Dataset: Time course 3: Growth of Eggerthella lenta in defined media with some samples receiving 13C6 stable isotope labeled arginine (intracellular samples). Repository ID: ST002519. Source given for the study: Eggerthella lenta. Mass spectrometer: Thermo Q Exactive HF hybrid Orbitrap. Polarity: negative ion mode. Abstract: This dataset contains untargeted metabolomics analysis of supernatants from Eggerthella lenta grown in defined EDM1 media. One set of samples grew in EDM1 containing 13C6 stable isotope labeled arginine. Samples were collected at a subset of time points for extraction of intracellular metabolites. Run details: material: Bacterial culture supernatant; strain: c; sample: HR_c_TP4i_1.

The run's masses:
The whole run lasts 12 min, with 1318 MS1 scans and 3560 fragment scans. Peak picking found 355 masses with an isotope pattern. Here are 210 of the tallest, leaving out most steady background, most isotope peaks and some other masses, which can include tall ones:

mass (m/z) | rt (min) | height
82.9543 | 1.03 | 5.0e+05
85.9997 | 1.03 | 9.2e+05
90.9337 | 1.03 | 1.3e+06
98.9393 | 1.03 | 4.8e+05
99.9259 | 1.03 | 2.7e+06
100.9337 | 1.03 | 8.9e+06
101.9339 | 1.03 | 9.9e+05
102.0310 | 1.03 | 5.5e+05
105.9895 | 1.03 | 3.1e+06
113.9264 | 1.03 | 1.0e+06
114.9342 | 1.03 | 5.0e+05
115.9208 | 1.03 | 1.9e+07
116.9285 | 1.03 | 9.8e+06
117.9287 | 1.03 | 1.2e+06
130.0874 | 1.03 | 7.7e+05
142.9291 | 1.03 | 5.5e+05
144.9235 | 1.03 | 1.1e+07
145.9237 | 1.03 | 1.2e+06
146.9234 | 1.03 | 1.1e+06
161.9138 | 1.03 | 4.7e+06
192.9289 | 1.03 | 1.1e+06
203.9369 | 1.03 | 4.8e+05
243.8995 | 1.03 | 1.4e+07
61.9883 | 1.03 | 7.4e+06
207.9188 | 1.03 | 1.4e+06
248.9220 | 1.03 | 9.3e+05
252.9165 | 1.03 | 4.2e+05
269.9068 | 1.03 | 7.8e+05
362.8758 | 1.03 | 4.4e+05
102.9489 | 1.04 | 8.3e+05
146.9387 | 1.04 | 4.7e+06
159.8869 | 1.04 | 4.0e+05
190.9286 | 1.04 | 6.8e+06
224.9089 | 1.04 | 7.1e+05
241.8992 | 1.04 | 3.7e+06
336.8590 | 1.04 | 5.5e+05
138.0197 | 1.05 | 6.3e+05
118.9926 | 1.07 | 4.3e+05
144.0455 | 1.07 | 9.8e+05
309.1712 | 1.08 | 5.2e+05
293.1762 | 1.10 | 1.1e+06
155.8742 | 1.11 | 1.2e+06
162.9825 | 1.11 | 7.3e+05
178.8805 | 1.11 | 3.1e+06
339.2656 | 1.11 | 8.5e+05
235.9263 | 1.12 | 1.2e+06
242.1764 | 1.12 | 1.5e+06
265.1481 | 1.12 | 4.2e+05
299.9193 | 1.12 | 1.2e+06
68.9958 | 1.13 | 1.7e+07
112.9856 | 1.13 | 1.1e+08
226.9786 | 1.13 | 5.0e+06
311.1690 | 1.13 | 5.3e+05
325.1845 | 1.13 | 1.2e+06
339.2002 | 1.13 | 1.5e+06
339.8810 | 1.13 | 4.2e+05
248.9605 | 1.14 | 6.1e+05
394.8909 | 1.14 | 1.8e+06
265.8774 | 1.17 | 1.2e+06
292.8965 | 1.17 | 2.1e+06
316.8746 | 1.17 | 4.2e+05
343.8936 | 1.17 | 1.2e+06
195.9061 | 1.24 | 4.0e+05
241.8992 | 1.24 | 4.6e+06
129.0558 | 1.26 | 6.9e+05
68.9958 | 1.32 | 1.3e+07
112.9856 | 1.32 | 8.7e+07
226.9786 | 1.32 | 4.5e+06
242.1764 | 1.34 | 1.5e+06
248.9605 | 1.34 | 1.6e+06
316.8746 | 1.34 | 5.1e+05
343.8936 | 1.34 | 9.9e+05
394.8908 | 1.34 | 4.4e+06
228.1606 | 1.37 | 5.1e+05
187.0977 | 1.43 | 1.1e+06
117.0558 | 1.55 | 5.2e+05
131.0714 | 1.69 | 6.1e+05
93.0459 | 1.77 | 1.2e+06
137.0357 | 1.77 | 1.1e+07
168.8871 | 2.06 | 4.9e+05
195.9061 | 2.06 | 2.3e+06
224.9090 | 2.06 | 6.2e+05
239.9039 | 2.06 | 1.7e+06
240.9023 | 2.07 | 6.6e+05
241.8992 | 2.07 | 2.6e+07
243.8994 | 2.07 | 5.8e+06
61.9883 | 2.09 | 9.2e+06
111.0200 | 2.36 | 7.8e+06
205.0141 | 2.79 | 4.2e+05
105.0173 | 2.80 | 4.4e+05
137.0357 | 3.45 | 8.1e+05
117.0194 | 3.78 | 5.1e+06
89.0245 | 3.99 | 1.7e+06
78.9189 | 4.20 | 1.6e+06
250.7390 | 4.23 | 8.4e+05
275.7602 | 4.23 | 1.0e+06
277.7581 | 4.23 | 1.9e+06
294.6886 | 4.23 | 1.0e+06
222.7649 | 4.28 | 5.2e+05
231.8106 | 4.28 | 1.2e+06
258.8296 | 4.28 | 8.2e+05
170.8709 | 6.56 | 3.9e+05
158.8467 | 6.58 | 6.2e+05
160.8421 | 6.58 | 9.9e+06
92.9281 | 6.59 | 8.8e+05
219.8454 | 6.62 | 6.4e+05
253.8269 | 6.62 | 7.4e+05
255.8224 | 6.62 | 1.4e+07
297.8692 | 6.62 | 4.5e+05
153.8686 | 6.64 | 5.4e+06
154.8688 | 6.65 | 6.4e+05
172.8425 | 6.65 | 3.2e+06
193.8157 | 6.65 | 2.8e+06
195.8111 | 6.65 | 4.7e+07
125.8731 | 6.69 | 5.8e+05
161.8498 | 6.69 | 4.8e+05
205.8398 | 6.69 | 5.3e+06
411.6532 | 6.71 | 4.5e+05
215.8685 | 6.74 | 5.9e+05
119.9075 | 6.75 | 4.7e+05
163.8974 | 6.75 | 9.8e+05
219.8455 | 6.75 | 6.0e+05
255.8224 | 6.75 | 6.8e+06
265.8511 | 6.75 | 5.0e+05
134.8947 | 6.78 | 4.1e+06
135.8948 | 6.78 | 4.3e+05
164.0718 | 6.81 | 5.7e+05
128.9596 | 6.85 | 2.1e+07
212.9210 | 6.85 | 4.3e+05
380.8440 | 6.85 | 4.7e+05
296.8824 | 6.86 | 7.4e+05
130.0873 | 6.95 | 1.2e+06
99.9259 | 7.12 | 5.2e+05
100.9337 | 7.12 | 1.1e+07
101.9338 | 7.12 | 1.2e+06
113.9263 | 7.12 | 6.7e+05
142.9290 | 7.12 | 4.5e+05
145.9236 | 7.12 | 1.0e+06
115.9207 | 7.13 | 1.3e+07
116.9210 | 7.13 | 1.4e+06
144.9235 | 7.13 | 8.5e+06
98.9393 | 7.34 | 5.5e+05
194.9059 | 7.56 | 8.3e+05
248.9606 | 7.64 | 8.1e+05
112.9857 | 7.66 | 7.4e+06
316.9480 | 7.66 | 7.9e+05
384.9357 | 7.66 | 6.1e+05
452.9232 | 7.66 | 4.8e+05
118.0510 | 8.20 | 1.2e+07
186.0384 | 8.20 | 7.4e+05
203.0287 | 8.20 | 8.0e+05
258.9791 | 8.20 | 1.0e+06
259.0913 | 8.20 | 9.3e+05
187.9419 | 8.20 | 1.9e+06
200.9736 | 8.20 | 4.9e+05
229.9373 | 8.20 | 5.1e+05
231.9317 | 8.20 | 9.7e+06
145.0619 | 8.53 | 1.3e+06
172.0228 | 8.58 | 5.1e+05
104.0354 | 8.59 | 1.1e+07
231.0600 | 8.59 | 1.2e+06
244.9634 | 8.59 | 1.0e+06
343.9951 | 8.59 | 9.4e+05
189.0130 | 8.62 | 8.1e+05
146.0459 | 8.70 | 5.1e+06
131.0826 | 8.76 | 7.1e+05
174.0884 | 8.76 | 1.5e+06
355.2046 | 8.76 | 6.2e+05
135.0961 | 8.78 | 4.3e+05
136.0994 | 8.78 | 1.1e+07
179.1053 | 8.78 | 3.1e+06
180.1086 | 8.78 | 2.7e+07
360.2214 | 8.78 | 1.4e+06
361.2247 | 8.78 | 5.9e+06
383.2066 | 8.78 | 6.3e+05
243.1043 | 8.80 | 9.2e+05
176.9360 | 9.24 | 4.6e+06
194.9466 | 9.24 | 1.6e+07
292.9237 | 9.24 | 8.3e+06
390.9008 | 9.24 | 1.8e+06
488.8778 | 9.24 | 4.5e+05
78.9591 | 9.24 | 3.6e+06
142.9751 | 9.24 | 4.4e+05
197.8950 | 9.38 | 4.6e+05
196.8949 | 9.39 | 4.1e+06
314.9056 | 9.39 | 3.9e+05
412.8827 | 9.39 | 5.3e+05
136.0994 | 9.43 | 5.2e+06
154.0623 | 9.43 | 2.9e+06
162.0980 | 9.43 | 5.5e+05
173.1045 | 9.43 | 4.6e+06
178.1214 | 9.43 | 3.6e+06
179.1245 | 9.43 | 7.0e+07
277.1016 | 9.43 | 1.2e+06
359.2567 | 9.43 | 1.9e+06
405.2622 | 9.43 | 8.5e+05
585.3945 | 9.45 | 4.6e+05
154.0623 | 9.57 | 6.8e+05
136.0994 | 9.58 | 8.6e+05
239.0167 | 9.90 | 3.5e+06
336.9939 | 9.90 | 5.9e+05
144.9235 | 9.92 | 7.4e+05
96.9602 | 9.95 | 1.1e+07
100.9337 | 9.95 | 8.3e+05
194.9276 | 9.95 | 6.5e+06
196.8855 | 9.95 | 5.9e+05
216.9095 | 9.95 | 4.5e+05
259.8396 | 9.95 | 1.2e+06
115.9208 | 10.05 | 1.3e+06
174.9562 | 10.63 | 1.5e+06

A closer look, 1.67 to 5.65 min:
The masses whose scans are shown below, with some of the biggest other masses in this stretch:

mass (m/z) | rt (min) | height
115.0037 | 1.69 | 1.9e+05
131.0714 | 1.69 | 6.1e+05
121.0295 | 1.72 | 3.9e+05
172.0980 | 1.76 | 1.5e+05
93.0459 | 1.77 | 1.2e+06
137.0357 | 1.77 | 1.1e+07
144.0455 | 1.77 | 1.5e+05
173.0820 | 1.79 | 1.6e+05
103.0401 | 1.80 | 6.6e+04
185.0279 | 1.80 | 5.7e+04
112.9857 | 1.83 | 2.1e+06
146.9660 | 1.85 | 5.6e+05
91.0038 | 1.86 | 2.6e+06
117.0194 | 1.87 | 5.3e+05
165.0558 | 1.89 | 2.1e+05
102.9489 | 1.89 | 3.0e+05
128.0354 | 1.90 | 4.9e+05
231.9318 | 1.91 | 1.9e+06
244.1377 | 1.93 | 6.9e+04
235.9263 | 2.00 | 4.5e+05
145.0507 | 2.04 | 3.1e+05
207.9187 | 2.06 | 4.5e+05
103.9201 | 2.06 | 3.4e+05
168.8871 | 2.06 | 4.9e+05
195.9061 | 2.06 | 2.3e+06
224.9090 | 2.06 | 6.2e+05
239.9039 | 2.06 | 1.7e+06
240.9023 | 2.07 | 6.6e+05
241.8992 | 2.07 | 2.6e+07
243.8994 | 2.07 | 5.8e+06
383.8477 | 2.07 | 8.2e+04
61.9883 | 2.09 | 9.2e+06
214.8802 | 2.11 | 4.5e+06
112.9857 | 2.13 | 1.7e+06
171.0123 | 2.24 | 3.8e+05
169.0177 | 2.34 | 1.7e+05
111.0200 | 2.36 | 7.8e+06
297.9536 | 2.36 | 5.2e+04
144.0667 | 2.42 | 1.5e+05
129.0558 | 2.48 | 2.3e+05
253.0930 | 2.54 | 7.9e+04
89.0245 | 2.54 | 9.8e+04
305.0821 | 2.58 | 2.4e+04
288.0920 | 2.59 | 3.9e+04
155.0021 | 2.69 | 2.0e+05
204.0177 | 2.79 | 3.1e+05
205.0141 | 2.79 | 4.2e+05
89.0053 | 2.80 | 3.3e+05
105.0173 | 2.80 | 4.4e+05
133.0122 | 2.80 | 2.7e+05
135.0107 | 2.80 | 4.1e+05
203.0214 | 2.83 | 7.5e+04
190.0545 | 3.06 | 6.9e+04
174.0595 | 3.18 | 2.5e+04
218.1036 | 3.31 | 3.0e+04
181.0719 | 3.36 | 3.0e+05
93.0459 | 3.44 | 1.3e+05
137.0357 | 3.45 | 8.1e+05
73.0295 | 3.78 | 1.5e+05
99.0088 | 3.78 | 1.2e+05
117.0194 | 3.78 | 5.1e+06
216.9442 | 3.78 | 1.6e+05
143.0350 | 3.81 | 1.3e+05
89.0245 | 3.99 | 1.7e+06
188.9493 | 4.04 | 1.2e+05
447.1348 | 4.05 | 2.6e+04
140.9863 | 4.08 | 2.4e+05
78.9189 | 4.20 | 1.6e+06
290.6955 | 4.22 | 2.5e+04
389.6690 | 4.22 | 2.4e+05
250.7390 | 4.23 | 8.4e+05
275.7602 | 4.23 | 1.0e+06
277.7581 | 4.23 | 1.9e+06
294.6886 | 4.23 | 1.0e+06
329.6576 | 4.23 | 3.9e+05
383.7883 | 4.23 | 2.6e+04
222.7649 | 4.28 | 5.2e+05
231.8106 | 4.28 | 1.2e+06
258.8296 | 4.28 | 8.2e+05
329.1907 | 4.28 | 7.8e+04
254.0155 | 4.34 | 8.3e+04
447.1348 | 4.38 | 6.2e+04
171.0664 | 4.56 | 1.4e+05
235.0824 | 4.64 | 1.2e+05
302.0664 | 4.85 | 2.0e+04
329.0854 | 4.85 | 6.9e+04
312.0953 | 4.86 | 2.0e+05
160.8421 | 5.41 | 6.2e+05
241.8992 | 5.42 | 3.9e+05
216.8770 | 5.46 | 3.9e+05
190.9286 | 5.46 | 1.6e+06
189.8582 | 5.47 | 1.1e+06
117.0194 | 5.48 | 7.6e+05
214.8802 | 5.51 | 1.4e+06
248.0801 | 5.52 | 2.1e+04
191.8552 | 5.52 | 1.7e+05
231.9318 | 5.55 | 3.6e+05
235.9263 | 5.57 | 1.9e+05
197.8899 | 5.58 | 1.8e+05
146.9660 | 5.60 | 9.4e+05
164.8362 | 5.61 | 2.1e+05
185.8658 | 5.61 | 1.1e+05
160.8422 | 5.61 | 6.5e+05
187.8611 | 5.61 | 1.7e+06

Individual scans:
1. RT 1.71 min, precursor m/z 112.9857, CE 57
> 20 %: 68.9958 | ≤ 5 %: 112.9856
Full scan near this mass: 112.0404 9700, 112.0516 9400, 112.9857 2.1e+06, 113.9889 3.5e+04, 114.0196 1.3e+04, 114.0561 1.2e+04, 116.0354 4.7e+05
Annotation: Likely Trifluoroacetic acid, O=C(O)C(F)(F)F (C2HF3O2, [M-H]-). Class: Carboxylic acids and derivatives. This scan alone may not settle the call.
Ranked candidates for C2HF3O2 [M-H]-: 72% Trifluoroacetic acid, O=C(O)C(F)(F)F | 28% none of these
Fragment ions: 112.9856 C2F3O2- precursor | 68.9958 CF3-

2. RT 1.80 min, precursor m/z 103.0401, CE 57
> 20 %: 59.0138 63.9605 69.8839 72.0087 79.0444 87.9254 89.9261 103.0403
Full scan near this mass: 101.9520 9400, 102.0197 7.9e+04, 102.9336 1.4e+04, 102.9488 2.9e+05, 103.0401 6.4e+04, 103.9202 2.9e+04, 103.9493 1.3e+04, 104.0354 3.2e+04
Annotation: Likely formula C4H8O3 ([M-H]-, ion C4H7O3-). Much of the strong signal is not assigned to this ion. The spectrum may be mixed.

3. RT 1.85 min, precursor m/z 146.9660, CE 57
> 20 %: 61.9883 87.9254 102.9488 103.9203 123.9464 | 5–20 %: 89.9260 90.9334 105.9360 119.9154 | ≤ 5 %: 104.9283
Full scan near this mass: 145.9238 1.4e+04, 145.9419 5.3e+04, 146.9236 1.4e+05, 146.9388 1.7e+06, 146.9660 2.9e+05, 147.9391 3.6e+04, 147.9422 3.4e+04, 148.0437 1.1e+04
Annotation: Likely inorganic or metal-containing ion. The spectrum may be mixed.

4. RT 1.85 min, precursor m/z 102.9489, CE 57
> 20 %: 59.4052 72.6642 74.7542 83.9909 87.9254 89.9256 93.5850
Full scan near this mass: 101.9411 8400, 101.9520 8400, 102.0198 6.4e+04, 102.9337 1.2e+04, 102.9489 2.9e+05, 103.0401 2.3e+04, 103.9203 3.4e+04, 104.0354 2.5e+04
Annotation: Likely inorganic or metal-containing ion.

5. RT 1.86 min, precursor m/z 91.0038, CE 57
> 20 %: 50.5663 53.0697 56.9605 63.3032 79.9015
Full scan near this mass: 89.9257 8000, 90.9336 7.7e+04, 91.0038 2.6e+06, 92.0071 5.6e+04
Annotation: Tentative composition C2H3O4-. Much of the strong signal is not assigned to this ion.

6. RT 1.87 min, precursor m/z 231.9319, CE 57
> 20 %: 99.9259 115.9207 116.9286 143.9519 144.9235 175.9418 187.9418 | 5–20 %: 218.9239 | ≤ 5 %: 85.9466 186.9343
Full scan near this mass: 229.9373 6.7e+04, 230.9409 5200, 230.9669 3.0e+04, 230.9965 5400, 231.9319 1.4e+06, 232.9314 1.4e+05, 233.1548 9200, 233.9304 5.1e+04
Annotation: Likely inorganic or metal-containing ion.

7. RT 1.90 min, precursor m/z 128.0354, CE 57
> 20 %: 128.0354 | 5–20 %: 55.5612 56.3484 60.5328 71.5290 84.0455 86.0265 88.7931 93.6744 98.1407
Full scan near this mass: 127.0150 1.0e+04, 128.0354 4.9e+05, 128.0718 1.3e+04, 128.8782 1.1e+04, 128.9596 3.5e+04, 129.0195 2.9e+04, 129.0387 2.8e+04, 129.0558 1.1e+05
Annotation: The ion is C5H6NO3-.

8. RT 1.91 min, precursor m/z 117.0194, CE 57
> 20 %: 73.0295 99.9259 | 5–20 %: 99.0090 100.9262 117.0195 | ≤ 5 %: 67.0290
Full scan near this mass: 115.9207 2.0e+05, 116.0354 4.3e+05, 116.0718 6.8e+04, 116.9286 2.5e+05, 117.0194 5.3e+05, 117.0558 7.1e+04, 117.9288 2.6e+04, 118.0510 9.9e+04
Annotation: Likely Succinic acid, O=C(O)CCC(=O)O (C4H6O4, [M-H]-).

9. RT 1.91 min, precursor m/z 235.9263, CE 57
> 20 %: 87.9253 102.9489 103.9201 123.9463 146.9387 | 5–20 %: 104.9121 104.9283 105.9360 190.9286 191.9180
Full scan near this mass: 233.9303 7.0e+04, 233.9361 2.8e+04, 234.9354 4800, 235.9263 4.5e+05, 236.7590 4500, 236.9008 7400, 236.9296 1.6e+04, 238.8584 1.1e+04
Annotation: Likely inorganic or metal-containing ion.

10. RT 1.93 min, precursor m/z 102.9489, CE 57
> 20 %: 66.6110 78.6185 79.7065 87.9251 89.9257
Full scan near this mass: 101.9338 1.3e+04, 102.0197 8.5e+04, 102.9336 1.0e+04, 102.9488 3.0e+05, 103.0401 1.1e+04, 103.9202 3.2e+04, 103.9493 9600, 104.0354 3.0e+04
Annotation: Likely inorganic or metal-containing ion. This scan alone may not settle the call.

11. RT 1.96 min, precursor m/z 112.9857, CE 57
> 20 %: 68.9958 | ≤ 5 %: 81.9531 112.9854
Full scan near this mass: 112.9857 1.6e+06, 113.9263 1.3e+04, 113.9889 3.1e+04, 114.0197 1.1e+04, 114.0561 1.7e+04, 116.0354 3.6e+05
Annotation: Tentatively Trifluoroacetic acid, O=C(O)C(F)(F)F (C2HF3O2, [M-H]-). Class: Carboxylic acids and derivatives.
Ranked candidates for C2HF3O2 [M-H]-: 56% Trifluoroacetic acid, O=C(O)C(F)(F)F | 44% none of these
Fragment ions: 112.9854 C2F3O2- precursor | 68.9958 CF3-

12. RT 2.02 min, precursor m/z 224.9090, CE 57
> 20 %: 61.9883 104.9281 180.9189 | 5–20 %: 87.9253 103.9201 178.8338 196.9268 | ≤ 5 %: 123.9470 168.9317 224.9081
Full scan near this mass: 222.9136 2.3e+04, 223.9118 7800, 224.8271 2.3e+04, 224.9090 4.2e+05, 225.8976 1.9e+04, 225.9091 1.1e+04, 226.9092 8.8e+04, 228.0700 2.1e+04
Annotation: Likely inorganic or metal-containing ion.

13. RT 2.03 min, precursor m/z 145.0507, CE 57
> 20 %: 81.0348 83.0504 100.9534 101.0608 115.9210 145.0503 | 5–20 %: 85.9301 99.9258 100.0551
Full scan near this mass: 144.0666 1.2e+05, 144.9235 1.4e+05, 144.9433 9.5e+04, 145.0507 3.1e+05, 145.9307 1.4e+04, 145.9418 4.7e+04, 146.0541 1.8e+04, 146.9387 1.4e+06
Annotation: The ion is C6H9O4-. Class: Fatty Acyls. This scan alone may not settle the call.
Fragment ions: 145.0503 C6H9O4- precursor | 101.0608 C5H9O2- | 83.0504 C5H7O- | 81.0348 C5H5O-

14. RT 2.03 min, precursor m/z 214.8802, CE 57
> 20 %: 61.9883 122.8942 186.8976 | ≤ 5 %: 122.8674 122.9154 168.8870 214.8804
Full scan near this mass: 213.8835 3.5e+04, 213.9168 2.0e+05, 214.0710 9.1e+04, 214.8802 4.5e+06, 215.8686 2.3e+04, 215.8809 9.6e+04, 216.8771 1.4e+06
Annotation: Likely inorganic or metal-containing ion.

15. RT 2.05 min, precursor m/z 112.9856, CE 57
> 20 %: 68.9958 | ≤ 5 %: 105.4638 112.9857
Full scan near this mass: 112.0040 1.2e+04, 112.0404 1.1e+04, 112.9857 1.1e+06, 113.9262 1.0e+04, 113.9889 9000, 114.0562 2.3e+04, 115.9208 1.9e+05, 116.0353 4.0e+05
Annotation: Tentatively Trifluoroacetic acid, O=C(O)C(F)(F)F (C2HF3O2, [M-H]-). Class: Carboxylic acids and derivatives. This scan alone may not settle the call.
Ranked candidates for C2HF3O2 [M-H]-: 59% Trifluoroacetic acid, O=C(O)C(F)(F)F | 5% 2,2-difluoro-2-hydroxyacetyl fluoride, O=C(F)C(O)(F)F | 3% 3,3,4-trifluorodioxetane, FC1OOC1(F)F | 33% none of these
Fragment ions: 112.9857 C2F3O2- precursor | 68.9958 CF3-

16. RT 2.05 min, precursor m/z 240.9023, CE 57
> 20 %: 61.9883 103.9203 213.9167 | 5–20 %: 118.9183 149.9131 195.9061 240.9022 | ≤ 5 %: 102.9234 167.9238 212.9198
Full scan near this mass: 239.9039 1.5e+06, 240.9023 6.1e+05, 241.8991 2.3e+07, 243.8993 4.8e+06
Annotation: Likely inorganic or metal-containing ion.

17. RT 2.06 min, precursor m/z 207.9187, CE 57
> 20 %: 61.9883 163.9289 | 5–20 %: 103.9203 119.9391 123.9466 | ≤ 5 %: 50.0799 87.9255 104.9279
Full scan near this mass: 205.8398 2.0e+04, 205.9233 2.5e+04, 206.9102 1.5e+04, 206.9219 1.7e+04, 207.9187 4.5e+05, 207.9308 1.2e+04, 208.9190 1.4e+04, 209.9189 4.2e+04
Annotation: Likely inorganic or metal-containing ion.

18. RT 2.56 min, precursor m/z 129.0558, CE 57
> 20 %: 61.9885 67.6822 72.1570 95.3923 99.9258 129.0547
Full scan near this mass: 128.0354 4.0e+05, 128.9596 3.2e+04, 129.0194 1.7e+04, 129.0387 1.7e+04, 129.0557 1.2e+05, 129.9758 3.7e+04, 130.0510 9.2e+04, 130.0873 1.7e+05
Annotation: Tentative composition C6H9O3-. Much of the strong signal is not assigned to this ion.

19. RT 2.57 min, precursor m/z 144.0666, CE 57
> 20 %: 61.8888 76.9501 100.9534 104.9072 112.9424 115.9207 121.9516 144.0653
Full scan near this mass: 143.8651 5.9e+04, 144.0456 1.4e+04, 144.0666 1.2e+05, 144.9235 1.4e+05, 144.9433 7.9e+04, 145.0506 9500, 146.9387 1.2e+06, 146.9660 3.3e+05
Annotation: Tentative composition C6H10NO3-. This scan alone may not settle the call. Much of the strong signal is not assigned to this ion.

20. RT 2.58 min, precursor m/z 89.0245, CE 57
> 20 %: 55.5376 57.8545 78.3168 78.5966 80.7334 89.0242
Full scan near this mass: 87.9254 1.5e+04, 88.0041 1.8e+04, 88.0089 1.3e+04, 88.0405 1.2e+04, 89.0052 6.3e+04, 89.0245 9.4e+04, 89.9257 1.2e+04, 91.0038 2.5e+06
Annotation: Tentative composition C3H5O3-. This scan alone may not settle the call. Much of the strong signal is not assigned to this ion.

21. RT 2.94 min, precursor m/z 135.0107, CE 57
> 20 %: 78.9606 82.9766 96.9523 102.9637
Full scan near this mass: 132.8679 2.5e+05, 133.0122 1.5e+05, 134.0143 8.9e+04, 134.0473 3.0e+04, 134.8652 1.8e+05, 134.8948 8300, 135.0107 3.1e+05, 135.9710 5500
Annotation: Likely inorganic or metal-containing ion.

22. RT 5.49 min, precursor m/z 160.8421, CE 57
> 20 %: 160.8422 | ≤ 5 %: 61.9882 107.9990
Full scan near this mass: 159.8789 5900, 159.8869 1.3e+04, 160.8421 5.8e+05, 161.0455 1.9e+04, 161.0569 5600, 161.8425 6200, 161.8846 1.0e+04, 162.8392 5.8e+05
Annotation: Likely inorganic or metal-containing ion. This scan alone may not settle the call.

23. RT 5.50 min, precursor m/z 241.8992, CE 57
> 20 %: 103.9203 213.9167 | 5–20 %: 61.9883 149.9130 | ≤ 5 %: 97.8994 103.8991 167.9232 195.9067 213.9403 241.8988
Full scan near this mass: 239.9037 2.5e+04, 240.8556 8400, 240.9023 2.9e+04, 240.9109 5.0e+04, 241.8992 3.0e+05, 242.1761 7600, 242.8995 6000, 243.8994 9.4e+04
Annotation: Likely inorganic or metal-containing ion.

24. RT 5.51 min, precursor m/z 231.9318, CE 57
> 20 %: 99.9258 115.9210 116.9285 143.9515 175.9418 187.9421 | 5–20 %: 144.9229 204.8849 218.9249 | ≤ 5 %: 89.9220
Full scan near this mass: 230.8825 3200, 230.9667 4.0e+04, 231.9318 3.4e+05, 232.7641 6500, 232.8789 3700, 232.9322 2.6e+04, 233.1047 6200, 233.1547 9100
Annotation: Likely inorganic or metal-containing ion.

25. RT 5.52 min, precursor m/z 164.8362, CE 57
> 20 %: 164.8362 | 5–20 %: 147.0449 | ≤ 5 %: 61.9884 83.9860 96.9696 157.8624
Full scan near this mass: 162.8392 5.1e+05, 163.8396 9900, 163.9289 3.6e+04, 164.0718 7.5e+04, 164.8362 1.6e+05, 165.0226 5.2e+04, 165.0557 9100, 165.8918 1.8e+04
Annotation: Likely inorganic or metal-containing ion. This scan alone may not settle the call.

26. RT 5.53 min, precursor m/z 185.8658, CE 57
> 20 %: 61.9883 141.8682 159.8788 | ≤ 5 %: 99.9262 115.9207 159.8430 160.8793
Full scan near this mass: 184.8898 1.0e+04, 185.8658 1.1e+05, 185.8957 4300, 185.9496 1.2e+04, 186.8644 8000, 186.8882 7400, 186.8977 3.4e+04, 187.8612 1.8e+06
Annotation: Likely inorganic or metal-containing ion.

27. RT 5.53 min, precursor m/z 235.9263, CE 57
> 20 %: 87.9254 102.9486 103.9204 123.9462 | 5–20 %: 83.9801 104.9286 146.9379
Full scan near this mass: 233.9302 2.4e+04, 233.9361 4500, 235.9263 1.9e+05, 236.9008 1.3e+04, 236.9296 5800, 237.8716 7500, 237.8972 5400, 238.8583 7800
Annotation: Likely inorganic or metal-containing ion.

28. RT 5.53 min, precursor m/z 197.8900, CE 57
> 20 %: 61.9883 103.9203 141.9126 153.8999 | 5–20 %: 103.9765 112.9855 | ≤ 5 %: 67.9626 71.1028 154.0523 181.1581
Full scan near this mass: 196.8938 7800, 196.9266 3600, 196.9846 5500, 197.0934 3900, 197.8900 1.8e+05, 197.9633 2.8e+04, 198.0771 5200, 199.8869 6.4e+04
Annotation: Likely inorganic or metal-containing ion.

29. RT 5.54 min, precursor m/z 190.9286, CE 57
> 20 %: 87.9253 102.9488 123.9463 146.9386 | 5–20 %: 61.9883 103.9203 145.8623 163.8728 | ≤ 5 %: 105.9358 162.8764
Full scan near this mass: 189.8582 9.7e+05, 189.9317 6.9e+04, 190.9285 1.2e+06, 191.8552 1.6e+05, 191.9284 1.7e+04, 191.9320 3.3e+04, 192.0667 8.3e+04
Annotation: Likely inorganic or metal-containing ion.

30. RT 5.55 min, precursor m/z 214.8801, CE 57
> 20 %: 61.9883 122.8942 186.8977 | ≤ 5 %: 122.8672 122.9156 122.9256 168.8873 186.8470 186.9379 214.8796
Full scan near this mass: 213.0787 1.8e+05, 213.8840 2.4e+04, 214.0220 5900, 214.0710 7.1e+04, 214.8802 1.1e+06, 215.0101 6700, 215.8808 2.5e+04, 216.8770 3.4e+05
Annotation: Likely inorganic or metal-containing ion.

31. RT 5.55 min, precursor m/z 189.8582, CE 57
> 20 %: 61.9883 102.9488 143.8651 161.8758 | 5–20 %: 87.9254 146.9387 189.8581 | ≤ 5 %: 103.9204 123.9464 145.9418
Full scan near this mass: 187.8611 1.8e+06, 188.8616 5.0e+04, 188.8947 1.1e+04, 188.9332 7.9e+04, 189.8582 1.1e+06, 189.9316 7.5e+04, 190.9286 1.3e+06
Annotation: Likely inorganic or metal-containing ion.

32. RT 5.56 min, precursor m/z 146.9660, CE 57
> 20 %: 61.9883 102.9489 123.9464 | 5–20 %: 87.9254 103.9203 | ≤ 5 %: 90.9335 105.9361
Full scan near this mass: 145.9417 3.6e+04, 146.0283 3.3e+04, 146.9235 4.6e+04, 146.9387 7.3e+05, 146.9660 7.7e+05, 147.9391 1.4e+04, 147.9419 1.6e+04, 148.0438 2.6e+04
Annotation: Likely inorganic or metal-containing ion. The spectrum may be mixed.

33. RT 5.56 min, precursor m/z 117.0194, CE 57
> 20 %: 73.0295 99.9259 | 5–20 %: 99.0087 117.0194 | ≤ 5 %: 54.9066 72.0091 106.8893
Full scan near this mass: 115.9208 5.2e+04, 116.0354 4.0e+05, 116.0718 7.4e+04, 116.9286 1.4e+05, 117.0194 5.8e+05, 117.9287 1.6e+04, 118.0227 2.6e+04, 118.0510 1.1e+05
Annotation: Likely Succinic acid, O=C(O)CCC(=O)O (C4H6O4, [M-H]-).
Ranked candidates for C4H6O4 [M-H]-: 75% Succinic acid, O=C(O)CCC(=O)O | 25% none of these
Fragment ions: 117.0194 C4H5O4- precursor | 99.0087 C4H3O3- | 73.0295 C3H5O2-

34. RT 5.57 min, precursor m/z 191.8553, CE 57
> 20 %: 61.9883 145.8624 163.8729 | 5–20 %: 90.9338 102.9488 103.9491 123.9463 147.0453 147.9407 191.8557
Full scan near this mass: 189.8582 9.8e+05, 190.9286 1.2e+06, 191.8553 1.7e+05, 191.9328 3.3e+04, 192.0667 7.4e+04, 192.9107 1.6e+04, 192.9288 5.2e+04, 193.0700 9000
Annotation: Likely inorganic or metal-containing ion.

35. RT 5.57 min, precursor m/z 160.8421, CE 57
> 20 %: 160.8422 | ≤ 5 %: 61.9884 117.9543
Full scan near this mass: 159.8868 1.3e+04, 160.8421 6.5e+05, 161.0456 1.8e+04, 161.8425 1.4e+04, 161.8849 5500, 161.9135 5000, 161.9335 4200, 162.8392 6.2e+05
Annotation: Likely inorganic or metal-containing ion. This scan alone may not settle the call.

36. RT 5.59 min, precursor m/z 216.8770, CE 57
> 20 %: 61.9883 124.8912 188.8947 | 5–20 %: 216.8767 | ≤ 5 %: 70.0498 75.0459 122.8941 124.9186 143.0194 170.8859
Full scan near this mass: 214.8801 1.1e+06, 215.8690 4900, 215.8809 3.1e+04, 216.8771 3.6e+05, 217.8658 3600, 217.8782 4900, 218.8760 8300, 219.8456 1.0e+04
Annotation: Likely inorganic or metal-containing ion.

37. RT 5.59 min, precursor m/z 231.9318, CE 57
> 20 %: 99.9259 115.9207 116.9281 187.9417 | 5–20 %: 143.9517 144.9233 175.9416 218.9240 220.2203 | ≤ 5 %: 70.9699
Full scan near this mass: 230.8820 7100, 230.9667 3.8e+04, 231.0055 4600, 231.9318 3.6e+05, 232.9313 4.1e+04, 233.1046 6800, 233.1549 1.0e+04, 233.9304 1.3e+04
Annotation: Likely inorganic or metal-containing ion.

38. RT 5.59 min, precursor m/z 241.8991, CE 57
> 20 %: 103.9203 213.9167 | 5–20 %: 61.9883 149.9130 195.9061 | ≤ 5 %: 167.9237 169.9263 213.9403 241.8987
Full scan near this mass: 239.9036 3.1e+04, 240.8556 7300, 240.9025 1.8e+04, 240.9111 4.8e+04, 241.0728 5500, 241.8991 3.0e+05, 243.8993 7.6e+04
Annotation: Likely inorganic or metal-containing ion.

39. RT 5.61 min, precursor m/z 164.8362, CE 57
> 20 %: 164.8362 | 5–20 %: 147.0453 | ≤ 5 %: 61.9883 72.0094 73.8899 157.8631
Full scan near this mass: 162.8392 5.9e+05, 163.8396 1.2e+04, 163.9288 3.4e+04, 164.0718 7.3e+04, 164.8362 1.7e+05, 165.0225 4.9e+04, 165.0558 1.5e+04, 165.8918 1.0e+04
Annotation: Likely inorganic or metal-containing ion. This scan alone may not settle the call.

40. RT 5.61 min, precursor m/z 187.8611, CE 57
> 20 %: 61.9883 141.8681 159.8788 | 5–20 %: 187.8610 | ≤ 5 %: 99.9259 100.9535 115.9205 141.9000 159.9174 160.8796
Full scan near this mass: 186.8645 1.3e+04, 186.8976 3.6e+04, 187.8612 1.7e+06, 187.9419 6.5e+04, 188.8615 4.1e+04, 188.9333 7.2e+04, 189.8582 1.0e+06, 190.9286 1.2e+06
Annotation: Likely inorganic or metal-containing ion.

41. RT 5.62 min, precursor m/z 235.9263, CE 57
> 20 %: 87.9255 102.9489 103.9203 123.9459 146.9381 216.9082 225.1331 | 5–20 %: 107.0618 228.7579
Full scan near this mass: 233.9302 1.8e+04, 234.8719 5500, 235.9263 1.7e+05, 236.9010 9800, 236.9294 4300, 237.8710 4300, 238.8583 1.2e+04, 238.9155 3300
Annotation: Likely inorganic or metal-containing ion.

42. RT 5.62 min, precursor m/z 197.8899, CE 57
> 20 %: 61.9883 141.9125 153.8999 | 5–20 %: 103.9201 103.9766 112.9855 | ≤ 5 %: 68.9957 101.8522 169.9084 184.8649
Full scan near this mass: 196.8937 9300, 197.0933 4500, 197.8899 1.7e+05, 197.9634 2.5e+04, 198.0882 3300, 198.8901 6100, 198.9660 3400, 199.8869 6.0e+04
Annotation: Likely inorganic or metal-containing ion.

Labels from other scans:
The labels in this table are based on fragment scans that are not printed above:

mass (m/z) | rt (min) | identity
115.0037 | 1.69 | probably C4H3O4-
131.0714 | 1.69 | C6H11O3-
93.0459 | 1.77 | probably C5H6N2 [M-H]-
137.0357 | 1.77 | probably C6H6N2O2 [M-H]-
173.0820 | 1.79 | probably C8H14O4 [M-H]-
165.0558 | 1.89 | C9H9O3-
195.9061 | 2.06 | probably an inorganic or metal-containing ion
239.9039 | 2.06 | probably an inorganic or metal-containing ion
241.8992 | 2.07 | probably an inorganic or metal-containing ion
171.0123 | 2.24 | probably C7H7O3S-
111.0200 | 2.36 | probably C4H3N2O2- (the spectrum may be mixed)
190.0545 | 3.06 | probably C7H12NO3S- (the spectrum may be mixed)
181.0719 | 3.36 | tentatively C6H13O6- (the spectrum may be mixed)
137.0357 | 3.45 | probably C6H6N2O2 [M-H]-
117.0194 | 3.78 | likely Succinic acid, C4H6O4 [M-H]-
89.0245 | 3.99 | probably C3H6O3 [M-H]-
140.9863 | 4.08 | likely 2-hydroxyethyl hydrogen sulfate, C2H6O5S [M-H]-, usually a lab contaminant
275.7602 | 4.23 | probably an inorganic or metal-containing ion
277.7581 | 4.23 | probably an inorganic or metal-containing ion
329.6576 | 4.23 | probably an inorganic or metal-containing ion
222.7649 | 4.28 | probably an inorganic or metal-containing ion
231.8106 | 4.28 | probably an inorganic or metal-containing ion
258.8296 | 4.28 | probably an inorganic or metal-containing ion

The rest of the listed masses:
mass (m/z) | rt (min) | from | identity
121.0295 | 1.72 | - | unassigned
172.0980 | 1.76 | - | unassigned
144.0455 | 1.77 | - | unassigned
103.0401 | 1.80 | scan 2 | probably C4H8O3 [M-H]- (the spectrum may be mixed)
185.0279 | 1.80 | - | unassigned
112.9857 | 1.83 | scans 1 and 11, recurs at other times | likely Trifluoroacetic acid, C2HF3O2 [M-H]-, usually a lab contaminant (perhaps background, or a peak's tail)
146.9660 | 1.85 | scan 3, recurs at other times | probably an inorganic or metal-containing ion (perhaps background, or a peak's tail)
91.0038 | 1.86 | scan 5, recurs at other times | tentatively C2H3O4- (the spectrum may be mixed) (perhaps background, or a peak's tail)
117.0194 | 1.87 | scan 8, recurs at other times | likely Succinic acid, C4H6O4 [M-H]- (perhaps background, or a peak's tail)
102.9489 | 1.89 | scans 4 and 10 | probably an inorganic or metal-containing ion
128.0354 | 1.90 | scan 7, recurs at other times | probably C5H6NO3- (perhaps background, or a peak's tail)
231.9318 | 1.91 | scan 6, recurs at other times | probably an inorganic or metal-containing ion (perhaps background, or a peak's tail)
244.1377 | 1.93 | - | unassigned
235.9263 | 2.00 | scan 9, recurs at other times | probably an inorganic or metal-containing ion (perhaps background, or a peak's tail)
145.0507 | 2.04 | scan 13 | probably C6H9O4-
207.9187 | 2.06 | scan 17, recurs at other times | probably an inorganic or metal-containing ion (perhaps background, or a peak's tail)
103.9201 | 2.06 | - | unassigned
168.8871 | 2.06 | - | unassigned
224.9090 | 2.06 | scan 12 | probably an inorganic or metal-containing ion
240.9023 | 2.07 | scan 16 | probably an inorganic or metal-containing ion
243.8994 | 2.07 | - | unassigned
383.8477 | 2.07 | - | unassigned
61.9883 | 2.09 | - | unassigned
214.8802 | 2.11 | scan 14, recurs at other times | probably an inorganic or metal-containing ion (perhaps background, or a peak's tail)
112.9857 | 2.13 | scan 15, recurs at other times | tentatively Trifluoroacetic acid, C2HF3O2 [M-H]-, usually a lab contaminant (perhaps background, or a peak's tail)
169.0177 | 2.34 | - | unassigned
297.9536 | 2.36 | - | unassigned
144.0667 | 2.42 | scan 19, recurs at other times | tentatively C6H10NO3- (the spectrum may be mixed) (perhaps background, or a peak's tail)
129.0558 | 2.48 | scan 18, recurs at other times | tentatively C6H9O3- (the spectrum may be mixed) (perhaps background, or a peak's tail)
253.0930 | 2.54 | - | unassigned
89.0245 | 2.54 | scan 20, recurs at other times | tentatively C3H5O3- (the spectrum may be mixed) (perhaps background, or a peak's tail)
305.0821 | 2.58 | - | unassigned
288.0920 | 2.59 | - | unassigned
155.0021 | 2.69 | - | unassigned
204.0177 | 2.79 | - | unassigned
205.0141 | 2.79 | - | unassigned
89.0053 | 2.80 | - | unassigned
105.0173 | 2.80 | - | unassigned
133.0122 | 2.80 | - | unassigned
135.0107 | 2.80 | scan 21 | probably an inorganic or metal-containing ion
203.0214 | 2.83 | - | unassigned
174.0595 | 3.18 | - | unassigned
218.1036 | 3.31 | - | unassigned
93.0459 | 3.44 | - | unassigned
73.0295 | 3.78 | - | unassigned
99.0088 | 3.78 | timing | probably [M-H-H2O]- of the molecule that gives 117.0194 (likely Succinic acid)
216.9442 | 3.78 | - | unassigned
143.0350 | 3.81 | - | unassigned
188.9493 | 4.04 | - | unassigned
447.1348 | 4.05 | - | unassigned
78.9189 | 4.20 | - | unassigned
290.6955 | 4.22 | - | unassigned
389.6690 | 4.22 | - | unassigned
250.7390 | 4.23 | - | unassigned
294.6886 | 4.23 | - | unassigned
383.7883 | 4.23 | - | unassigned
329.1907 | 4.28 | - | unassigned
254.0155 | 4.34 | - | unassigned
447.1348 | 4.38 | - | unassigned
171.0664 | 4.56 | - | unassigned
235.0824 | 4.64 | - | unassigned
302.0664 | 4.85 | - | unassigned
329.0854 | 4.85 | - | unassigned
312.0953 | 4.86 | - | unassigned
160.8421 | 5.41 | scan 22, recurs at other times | probably an inorganic or metal-containing ion (perhaps background, or a peak's tail)
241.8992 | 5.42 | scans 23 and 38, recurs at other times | probably an inorganic or metal-containing ion (perhaps background, or a peak's tail)
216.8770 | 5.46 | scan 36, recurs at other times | probably an inorganic or metal-containing ion (perhaps background, or a peak's tail)
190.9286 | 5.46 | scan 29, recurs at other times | probably an inorganic or metal-containing ion (perhaps background, or a peak's tail)
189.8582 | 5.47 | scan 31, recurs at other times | probably an inorganic or metal-containing ion (perhaps background, or a peak's tail)
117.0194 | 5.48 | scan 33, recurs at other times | likely Succinic acid, C4H6O4 [M-H]- (perhaps background, or a peak's tail)
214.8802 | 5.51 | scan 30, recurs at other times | probably an inorganic or metal-containing ion (perhaps background, or a peak's tail)
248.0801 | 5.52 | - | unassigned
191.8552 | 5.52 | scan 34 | probably an inorganic or metal-containing ion
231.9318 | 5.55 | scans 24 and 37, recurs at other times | probably an inorganic or metal-containing ion (perhaps background, or a peak's tail)
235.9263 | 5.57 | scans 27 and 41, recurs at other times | probably an inorganic or metal-containing ion (perhaps background, or a peak's tail)
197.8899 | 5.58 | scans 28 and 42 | probably an inorganic or metal-containing ion
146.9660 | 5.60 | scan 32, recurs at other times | probably an inorganic or metal-containing ion (perhaps background, or a peak's tail)
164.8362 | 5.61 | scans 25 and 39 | probably an inorganic or metal-containing ion
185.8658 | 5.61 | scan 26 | probably an inorganic or metal-containing ion
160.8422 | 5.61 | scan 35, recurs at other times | probably an inorganic or metal-containing ion (perhaps background, or a peak's tail)
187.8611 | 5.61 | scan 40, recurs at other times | probably an inorganic or metal-containing ion (perhaps background, or a peak's tail)

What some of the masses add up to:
- At 3.78 min, 2 masses probably come from one molecule, likely Succinic acid (C4H6O4): 117.0194 [M-H]- and 99.0088 [M-H-H2O]-.